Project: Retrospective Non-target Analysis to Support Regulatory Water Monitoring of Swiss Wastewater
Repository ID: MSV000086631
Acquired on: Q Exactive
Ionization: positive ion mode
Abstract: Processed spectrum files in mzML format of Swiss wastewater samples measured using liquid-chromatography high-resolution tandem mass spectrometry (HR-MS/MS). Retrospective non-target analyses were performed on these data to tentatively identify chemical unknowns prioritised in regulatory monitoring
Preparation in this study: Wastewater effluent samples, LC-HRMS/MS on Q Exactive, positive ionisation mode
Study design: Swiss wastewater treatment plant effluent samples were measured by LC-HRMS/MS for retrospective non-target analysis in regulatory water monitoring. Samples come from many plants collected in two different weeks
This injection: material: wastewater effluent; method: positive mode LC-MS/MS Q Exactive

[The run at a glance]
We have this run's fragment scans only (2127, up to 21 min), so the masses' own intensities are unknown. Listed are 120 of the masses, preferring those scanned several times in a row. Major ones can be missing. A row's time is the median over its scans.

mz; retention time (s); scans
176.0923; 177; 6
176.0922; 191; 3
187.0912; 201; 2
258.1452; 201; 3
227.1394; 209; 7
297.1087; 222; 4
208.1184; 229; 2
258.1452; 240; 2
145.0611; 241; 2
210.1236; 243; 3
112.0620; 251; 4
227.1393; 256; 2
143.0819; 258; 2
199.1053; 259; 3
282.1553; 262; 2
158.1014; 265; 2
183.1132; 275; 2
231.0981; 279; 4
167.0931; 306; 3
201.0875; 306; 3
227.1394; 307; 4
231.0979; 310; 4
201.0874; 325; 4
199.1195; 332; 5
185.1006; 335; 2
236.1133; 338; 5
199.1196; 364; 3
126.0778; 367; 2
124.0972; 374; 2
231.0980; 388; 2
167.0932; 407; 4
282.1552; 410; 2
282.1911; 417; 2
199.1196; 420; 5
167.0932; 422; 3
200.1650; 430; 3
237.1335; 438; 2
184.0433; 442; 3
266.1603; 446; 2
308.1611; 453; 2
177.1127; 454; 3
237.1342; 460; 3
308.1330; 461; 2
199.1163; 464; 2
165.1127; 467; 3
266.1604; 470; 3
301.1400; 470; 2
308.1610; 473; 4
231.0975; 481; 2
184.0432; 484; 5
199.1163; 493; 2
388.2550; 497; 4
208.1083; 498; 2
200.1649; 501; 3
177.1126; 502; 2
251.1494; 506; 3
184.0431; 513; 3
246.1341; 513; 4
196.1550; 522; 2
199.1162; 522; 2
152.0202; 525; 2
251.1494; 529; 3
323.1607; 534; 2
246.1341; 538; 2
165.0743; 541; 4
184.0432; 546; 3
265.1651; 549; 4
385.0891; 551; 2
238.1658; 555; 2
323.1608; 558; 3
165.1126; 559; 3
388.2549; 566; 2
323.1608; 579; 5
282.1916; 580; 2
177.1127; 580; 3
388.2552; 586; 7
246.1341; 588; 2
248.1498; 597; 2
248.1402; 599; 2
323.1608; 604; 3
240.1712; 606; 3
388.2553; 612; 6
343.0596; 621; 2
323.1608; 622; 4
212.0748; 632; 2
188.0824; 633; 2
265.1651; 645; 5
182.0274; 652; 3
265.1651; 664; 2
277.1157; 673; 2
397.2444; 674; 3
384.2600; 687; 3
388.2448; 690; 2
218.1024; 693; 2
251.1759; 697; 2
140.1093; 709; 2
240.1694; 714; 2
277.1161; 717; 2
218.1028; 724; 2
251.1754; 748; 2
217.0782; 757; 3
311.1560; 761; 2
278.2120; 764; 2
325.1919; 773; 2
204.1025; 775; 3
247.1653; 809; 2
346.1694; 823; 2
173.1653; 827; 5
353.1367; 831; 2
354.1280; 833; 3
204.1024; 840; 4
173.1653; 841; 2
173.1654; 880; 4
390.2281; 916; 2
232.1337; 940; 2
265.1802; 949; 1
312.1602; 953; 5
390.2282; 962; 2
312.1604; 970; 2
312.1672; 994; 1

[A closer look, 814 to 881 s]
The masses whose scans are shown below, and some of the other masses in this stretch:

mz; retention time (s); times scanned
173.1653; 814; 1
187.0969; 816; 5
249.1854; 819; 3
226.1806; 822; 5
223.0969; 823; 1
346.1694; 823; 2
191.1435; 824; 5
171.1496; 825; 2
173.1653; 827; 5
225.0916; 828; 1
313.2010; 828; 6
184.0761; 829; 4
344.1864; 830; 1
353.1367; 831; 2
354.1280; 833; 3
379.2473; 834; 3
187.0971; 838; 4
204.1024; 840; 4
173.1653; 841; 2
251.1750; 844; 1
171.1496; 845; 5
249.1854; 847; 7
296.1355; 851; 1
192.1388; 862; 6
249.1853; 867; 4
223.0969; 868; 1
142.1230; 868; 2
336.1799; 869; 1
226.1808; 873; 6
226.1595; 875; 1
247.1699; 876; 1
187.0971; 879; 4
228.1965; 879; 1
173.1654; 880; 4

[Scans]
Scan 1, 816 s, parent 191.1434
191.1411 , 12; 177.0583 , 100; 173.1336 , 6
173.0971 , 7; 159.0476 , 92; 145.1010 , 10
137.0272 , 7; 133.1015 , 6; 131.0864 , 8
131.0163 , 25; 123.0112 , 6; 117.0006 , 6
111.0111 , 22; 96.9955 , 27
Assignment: Ion formula probably C13H19O+. Much of the strong signal is not assigned to this ion.

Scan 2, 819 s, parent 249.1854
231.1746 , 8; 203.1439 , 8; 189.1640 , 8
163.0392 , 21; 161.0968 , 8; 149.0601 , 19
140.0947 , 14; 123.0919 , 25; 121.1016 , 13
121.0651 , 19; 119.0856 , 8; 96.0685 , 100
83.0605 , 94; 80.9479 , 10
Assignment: Composition C16H25O2+; not identified further. A better scan would help confirm this.

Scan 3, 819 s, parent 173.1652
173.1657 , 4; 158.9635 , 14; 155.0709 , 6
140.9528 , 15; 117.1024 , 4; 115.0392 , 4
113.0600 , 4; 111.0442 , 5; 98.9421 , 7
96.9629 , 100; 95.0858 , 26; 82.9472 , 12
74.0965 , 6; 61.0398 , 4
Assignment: C9H21N2O+; most likely C9H20N2O as [M+H]+. No structure assigned. Much of the strong signal is not assigned to this ion.

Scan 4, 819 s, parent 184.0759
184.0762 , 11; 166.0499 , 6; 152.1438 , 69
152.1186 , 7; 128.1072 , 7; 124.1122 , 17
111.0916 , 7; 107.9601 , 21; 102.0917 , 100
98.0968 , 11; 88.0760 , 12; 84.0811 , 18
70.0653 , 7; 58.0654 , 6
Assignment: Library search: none. No confident formula. By mass alone: 111.0916 C6H11N2+, 88.0760 C4H10NO+, 58.0654 C3H8N+.

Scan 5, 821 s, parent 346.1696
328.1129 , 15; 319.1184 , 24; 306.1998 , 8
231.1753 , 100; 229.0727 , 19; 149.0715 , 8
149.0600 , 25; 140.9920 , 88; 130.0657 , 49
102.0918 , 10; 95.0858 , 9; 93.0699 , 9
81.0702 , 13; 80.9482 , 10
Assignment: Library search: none. No confident formula. By mass alone: 130.0657 C9H8N+, 102.0918 C5H12NO+, 95.0858 C7H11+, 93.0699 C7H9+, 81.0702 C6H9+. Possible markers: 130.0657 (indole methylene).

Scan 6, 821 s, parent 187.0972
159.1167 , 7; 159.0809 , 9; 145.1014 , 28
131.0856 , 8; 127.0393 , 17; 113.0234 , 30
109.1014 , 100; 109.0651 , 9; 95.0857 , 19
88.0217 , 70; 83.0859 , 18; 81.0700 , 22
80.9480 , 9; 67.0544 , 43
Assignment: C9H15O4+; most likely C9H14O4 as [M+H]+. No structure assigned. (p = 0.86).
Peak formulas, by exact mass:
  127.0393 C6H7O3+
  113.0234 C5H5O3+
  109.1014 C8H13+
  109.0651 C7H9O+
  95.0857 C7H11+
  83.0859 C6H11+
  81.0700 C6H9+
  67.0544 C5H7+

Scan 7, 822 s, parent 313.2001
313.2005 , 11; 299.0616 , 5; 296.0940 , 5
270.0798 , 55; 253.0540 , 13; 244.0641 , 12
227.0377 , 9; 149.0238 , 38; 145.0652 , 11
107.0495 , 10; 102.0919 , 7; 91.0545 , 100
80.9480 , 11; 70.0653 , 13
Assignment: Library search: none. No confident formula. By mass alone: 107.0495 C7H7O+, 102.0919 C5H12NO+, 91.0545 C7H7+, 70.0653 C4H8N+. Possible markers: 91.0545 (benzyl or tropylium).

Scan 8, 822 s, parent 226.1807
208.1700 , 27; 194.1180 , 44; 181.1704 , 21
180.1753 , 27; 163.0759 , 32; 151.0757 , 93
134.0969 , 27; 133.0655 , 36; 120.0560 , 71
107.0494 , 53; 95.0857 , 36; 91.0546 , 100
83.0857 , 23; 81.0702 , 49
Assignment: C13H24NO2+; most likely C13H23NO2 as [M+H]+. No structure assigned. (p = 0.82).
Peak formulas, by exact mass:
  208.1700 C13H22NO+
  180.1753 C12H22N+
  107.0494 C7H7O+
  95.0857 C7H11+
  91.0546 C7H7+
  83.0857 C6H11+
  81.0702 C6H9+

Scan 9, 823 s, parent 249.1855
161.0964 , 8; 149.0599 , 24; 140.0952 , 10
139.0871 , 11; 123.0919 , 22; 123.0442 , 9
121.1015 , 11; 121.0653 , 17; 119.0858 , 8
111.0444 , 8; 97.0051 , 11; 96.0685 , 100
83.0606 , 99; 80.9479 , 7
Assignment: Composition C16H25O2+; not identified further. A better scan would help confirm this.

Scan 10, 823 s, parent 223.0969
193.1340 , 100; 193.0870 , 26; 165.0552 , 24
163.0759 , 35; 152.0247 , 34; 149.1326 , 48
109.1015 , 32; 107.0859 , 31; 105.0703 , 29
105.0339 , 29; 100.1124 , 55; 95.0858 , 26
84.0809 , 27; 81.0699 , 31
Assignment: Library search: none. No confident formula. Precursor loses CH2O to 193.0870, C2H4O2 to 163.0759. By mass alone: 109.1015 C8H13+, 107.0859 C8H11+, 105.0703 C8H9+, 95.0858 C7H11+, 84.0809 C5H10N+, 81.0699 C6H9+. Possible markers: 84.0809 (lysine or pipecolate immonium).

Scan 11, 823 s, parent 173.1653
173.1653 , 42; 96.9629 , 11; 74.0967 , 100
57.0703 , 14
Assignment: Tentatively N,N'-Dibutylurea, CCCCNC(=O)NCCCC or a related isomer (C9H20N2O, [M+H]+). (p = 0.69). Likely class: Organic carbonic acids and derivatives.
Candidates for C9H20N2O [M+H]+, with the chance of each:
  0.47 N,N'-Dibutylurea, CCCCNC(=O)NCCCC
  0.53 not listed
Peak formulas, by exact mass:
  173.1653 precursor
  74.0967 C4H12N+
  57.0703 C4H9+

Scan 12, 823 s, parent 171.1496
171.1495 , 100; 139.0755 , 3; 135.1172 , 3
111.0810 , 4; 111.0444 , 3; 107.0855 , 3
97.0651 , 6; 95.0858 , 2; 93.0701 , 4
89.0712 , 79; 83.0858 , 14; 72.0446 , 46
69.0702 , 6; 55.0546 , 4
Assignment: Tentatively 3-Cyclohexyl-1,1-dimethylurea, CN(C)C(=O)NC1CCCCC1 (C9H18N2O, [M+H]+). (p = 0.63).
Candidates for C9H18N2O [M+H]+, with the chance of each:
  0.63 3-Cyclohexyl-1,1-dimethylurea, CN(C)C(=O)NC1CCCCC1
  0.37 not listed
Peak formulas, by exact mass:
  171.1495 precursor
  111.0810 C7H11O+
  97.0651 C6H9O+
  93.0701 C7H9+
  89.0712 C3H9N2O+
  83.0858 C6H11+
  72.0446 C3H6NO+
  69.0702 C5H9+
  55.0546 C4H7+

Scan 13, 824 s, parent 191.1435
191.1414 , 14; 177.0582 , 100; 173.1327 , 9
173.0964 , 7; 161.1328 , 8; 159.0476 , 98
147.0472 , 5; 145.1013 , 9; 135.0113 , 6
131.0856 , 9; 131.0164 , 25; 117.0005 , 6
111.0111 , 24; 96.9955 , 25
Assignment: Ion formula probably C13H19O+. Much of the strong signal is not assigned to this ion.

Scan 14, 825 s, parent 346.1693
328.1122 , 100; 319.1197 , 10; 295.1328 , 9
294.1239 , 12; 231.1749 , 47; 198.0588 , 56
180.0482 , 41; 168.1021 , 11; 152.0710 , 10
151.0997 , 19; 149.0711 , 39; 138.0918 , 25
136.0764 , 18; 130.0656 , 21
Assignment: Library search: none. No confident formula. By mass alone: 152.0710 C8H10NO2+, 149.0711 C8H9N2O+, 138.0918 C8H12NO+, 136.0764 C8H10NO+, 130.0656 C9H8N+. Possible markers: 136.0764 (tyrosine immonium), 130.0656 (indole methylene).

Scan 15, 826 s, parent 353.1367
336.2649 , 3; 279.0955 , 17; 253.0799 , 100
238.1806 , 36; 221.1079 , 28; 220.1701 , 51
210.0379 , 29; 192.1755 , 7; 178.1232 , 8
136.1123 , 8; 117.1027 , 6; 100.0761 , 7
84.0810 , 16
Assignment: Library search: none. No confident formula. By mass alone: 136.1123 C9H14N+, 117.1027 C5H13N2O+, 100.0761 C5H10NO+, 84.0810 C5H10N+. Possible markers: 84.0810 (lysine or pipecolate immonium).

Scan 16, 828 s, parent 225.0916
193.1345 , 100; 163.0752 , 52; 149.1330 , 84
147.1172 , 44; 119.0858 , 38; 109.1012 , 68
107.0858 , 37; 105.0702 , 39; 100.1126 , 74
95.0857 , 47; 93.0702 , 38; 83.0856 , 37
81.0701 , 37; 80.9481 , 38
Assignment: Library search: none. No confident formula. By mass alone: 147.1172 C11H15+, 119.0858 C9H11+, 105.0702 C8H9+, 100.1126 C6H14N+, 93.0702 C7H9+, 83.0856 C6H11+.

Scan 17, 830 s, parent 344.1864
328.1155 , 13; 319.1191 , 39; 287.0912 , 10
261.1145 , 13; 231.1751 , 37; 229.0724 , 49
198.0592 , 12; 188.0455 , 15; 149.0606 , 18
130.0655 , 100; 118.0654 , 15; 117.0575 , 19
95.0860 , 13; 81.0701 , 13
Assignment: Ion formula probably C20H26NO4+. (p = 0.71).
Peak formulas, by exact mass:
  231.1751 C16H23O+
  149.0606 C9H9O2+
  130.0655 C9H8N+
  118.0654 C8H8N+
  117.0575 C8H7N+•
  95.0860 C7H11+
  81.0701 C6H9+

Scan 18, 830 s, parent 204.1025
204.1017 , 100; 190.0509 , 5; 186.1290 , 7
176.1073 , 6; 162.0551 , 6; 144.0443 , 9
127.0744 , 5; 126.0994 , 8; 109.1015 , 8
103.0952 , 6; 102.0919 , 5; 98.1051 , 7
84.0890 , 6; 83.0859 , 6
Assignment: Ion formula probably C12H14NO2+.

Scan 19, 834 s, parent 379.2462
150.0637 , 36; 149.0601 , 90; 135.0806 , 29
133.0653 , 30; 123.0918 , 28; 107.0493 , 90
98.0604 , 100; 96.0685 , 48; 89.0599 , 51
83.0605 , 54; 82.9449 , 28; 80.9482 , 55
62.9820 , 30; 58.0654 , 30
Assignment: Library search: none. Formula candidates: C18H31N6O3+ 0.17. By mass alone: 135.0806 C9H11O+, 123.0918 C7H11N2+, 107.0493 C7H7O+, 98.0604 C5H8NO+, 89.0599 C4H9O2+, 83.0605 C4H7N2+, 58.0654 C3H8N+. Possible markers: 89.0599 (polyethylene glycol unit).

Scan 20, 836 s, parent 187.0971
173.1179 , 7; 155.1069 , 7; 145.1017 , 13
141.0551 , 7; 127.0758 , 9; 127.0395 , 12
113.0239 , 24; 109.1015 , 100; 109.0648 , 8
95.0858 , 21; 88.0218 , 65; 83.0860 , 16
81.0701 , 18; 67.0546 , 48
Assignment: C9H15O4+; most likely C9H14O4 as [M+H]+. No structure assigned. (p = 0.87).
Peak formulas, by exact mass:
  141.0551 C7H9O3+
  127.0758 C7H11O2+
  127.0395 C6H7O3+
  113.0239 C5H5O3+
  109.1015 C8H13+
  109.0648 C7H9O+
  95.0858 C7H11+
  83.0860 C6H11+
  81.0701 C6H9+
  67.0546 C5H7+

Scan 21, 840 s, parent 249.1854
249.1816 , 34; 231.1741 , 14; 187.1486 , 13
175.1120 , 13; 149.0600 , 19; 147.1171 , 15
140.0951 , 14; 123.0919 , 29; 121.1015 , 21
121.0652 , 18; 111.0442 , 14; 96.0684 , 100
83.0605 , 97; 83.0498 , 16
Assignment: C16H25O2+; most likely C16H24O2 as [M+H]+. No structure assigned.

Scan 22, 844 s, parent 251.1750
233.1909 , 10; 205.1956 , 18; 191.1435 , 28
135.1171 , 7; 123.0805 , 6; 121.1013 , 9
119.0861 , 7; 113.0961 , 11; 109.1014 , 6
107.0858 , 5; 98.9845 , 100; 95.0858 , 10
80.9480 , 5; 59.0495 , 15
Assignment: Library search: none. No confident formula. By mass alone: 135.1171 C10H15+, 123.0805 C8H11O+, 121.1013 C9H13+, 119.0861 C9H11+, 113.0961 C7H13O+, 109.1014 C8H13+, 95.0858 C7H11+, 59.0495 C3H7O+.

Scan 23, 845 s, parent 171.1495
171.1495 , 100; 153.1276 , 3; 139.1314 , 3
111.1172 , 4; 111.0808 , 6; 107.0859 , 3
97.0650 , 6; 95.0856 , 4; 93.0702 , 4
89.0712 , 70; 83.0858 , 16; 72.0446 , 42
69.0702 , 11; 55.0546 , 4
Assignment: Tentatively 3-Cyclohexyl-1,1-dimethylurea, CN(C)C(=O)NC1CCCCC1 (C9H18N2O, [M+H]+). (p = 0.59).
Candidates for C9H18N2O [M+H]+, with the chance of each:
  0.59 3-Cyclohexyl-1,1-dimethylurea, CN(C)C(=O)NC1CCCCC1
  0.41 not listed
Peak formulas, by exact mass:
  171.1495 precursor
  111.1172 C8H15+
  111.0808 C7H11O+
  107.0859 C8H11+
  97.0650 C6H9O+
  95.0856 C7H11+
  93.0702 C7H9+
  89.0712 C3H9N2O+
  83.0858 C6H11+
  72.0446 C3H6NO+
  69.0702 C5H9+
  55.0546 C4H7+

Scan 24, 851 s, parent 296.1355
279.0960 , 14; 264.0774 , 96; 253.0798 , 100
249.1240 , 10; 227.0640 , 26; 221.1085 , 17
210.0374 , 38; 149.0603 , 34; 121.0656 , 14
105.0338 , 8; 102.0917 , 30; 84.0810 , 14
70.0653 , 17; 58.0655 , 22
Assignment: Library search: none. No confident formula. By mass alone: 102.0917 C5H12NO+, 84.0810 C5H10N+, 70.0653 C4H8N+, 58.0655 C3H8N+. Possible markers: 70.0653 (proline immonium).

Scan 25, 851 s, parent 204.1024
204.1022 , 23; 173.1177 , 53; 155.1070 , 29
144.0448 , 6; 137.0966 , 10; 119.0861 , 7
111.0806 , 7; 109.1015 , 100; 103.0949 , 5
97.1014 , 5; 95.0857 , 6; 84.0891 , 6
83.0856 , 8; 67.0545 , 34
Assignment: Ion formula probably C12H14NO2+.

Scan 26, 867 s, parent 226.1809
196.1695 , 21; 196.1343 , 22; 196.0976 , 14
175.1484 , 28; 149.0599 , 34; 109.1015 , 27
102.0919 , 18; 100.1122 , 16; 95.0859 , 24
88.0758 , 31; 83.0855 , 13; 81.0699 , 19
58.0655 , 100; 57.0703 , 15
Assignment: Composition C13H24NO2+; not identified further. (p = 1.00).
Peak formulas, by exact mass:
  196.1695 C12H22NO+
  196.1343 C11H18NO2+
  109.1015 C8H13+
  95.0859 C7H11+
  83.0855 C6H11+
  81.0699 C6H9+
  57.0703 C4H9+

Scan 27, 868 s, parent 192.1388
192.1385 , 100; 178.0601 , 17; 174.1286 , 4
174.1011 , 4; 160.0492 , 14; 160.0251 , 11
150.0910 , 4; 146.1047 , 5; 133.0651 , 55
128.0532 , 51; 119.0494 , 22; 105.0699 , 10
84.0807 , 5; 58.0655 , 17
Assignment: Composition C12H18NO+; not identified further. (p = 0.97).
Peak formulas, by exact mass:
  192.1385 precursor
  174.1286 C12H16N+
  150.0910 C9H12NO+
  133.0651 C9H9O+
  119.0494 C8H7O+
  105.0699 C8H9+
  84.0807 C5H10N+
  58.0655 C3H8N+

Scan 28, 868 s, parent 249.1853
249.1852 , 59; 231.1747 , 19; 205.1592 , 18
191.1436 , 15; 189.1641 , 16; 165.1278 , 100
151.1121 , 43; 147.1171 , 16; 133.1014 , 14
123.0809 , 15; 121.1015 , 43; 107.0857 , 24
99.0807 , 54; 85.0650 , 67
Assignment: C16H25O2+; most likely C16H24O2 as [M+H]+. No structure assigned. (p = 0.85).
Peak formulas, by exact mass:
  249.1852 precursor
  231.1747 C16H23O+
  205.1592 C14H21O+
  191.1436 C13H19O+
  189.1641 C14H21+
  165.1278 C11H17O+
  151.1121 C10H15O+
  147.1171 C11H15+
  133.1014 C10H13+
  123.0809 C8H11O+
  121.1015 C9H13+
  107.0857 C8H11+
  99.0807 C6H11O+
  85.0650 C5H9O+

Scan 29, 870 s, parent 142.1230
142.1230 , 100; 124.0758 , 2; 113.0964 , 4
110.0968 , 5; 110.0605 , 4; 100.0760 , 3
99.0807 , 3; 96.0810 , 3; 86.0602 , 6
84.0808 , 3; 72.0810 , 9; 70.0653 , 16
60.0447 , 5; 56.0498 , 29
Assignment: Composition C8H16NO+; not identified further. (p = 1.00).
Peak formulas, by exact mass:
  142.1230 precursor
  113.0964 C7H13O+
  110.0968 C7H12N+
  100.0760 C5H10NO+
  99.0807 C6H11O+
  96.0810 C6H10N+
  86.0602 C4H8NO+
  84.0808 C5H10N+
  72.0810 C4H10N+
  70.0653 C4H8N+
  60.0447 C2H6NO+
  56.0498 C3H6N+

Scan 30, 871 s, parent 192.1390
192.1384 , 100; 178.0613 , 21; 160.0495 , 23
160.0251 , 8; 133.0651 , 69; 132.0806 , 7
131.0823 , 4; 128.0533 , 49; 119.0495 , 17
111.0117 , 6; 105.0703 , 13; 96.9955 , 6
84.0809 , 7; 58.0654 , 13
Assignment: Composition C12H18NO+; not identified further. (p = 0.97).
Peak formulas, by exact mass:
  192.1384 precursor
  133.0651 C9H9O+
  132.0806 C9H10N+
  119.0495 C8H7O+
  105.0703 C8H9+
  84.0809 C5H10N+
  58.0654 C3H8N+

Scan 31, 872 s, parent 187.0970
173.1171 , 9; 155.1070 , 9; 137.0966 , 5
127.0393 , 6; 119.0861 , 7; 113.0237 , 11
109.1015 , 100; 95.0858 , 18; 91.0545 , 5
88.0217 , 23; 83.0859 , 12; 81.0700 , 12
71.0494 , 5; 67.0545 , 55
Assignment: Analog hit: FA 9:2 | [M+H]+ | delta +31.9898 | +O2. (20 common, 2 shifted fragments) Formula C9H14O4, [M+H]+. Suggests two more oxygens. Treat the relationship as a lead only.
Peak formulas, by exact mass:
  127.0393 C6H7O3+
  109.1015 C8H13+
  95.0858 C7H11+
  91.0545 C7H7+
  83.0859 C6H11+
  81.0700 C6H9+
  71.0494 C4H7O+
  67.0545 C5H7+

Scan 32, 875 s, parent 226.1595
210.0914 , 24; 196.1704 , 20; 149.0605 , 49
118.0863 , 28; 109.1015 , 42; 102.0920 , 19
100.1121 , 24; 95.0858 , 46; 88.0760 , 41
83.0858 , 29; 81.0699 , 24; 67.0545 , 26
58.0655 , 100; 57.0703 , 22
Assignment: Ion formula probably C16H20N+. (p = 0.57).
Peak formulas, by exact mass:
  109.1015 C8H13+
  100.1121 C6H14N+
  95.0858 C7H11+
  83.0858 C6H11+
  81.0699 C6H9+
  67.0545 C5H7+
  58.0655 C3H8N+
  57.0703 C4H9+

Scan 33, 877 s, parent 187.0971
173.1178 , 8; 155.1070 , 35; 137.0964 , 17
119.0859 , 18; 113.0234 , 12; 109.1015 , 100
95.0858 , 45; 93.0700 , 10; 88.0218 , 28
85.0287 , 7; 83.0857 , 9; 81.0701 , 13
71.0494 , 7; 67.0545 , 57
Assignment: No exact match. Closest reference: FA 9:2 ([M+H]+ 155.1067), shifted by +31.9898 (+O2). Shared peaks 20, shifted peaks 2. Formula C9H14O4, [M+H]+. The formula is firmer than the structure.
Peak formulas, by exact mass:
  109.1015 C8H13+
  95.0858 C7H11+
  93.0700 C7H9+
  83.0857 C6H11+
  81.0701 C6H9+
  71.0494 C4H7O+
  67.0545 C5H7+

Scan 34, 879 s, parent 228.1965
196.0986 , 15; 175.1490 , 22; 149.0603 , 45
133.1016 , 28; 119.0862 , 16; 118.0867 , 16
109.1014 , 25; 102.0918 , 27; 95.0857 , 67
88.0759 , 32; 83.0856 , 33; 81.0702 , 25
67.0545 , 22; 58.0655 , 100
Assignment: Composition C13H26NO2+; not identified further. (p = 1.00).
Peak formulas, by exact mass:
  175.1490 C13H19+
  133.1016 C10H13+
  119.0862 C9H11+
  109.1014 C8H13+
  95.0857 C7H11+
  83.0856 C6H11+
  81.0702 C6H9+
  67.0545 C5H7+

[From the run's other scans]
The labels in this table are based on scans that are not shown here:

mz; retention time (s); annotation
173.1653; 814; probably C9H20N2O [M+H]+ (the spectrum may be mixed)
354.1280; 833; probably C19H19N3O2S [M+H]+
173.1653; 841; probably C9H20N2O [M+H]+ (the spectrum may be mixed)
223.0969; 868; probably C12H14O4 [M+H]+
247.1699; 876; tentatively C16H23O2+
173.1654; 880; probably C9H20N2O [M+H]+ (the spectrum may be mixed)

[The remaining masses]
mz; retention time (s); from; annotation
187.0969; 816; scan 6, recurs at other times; probably C9H14O4 [M+H]+ (perhaps background, or a peak's tail)
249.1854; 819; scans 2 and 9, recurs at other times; probably C16H25O2+ (perhaps background, or a peak's tail)
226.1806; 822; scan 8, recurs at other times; probably C13H23NO2 [M+H]+ (perhaps background, or a peak's tail)
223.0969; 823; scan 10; no label
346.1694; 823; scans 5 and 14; no label
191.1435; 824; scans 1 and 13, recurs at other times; tentatively C13H19O+ (the spectrum may be mixed) (perhaps background, or a peak's tail)
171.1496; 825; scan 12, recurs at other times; tentatively 3-Cyclohexyl-1,1-dimethylurea, C9H18N2O [M+H]+ (perhaps background, or a peak's tail)
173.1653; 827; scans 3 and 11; tentatively N,N'-Dibutylurea or an isomer, C9H20N2O [M+H]+
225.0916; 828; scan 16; no label
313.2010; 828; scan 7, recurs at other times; no label (perhaps background, or a peak's tail)
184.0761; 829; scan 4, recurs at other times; no label (perhaps background, or a peak's tail)
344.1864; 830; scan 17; tentatively C20H26NO4+
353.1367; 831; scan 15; no label
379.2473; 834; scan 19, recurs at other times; no label (perhaps background, or a peak's tail)
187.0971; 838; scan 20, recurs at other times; probably C9H14O4 [M+H]+ (perhaps background, or a peak's tail)
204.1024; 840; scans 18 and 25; tentatively C12H14NO2+
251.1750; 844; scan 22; no label
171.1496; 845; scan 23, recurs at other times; tentatively 3-Cyclohexyl-1,1-dimethylurea, C9H18N2O [M+H]+ (perhaps background, or a peak's tail)
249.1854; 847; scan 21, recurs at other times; probably C16H24O2 [M+H]+ (perhaps background, or a peak's tail)
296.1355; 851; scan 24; no label
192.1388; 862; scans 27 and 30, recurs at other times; C12H18NO+ (perhaps background, or a peak's tail)
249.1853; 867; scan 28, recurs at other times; probably C16H24O2 [M+H]+ (perhaps background, or a peak's tail)
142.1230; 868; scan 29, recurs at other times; C8H16NO+ (perhaps background, or a peak's tail)
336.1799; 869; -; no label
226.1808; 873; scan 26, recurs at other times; C13H24NO2+ (perhaps background, or a peak's tail)
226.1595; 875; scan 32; tentatively C16H20N+
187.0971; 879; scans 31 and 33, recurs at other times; probably C9H14O4 [M+H]+ (perhaps background, or a peak's tail)
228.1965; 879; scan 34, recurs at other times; C13H26NO2+ (perhaps background, or a peak's tail)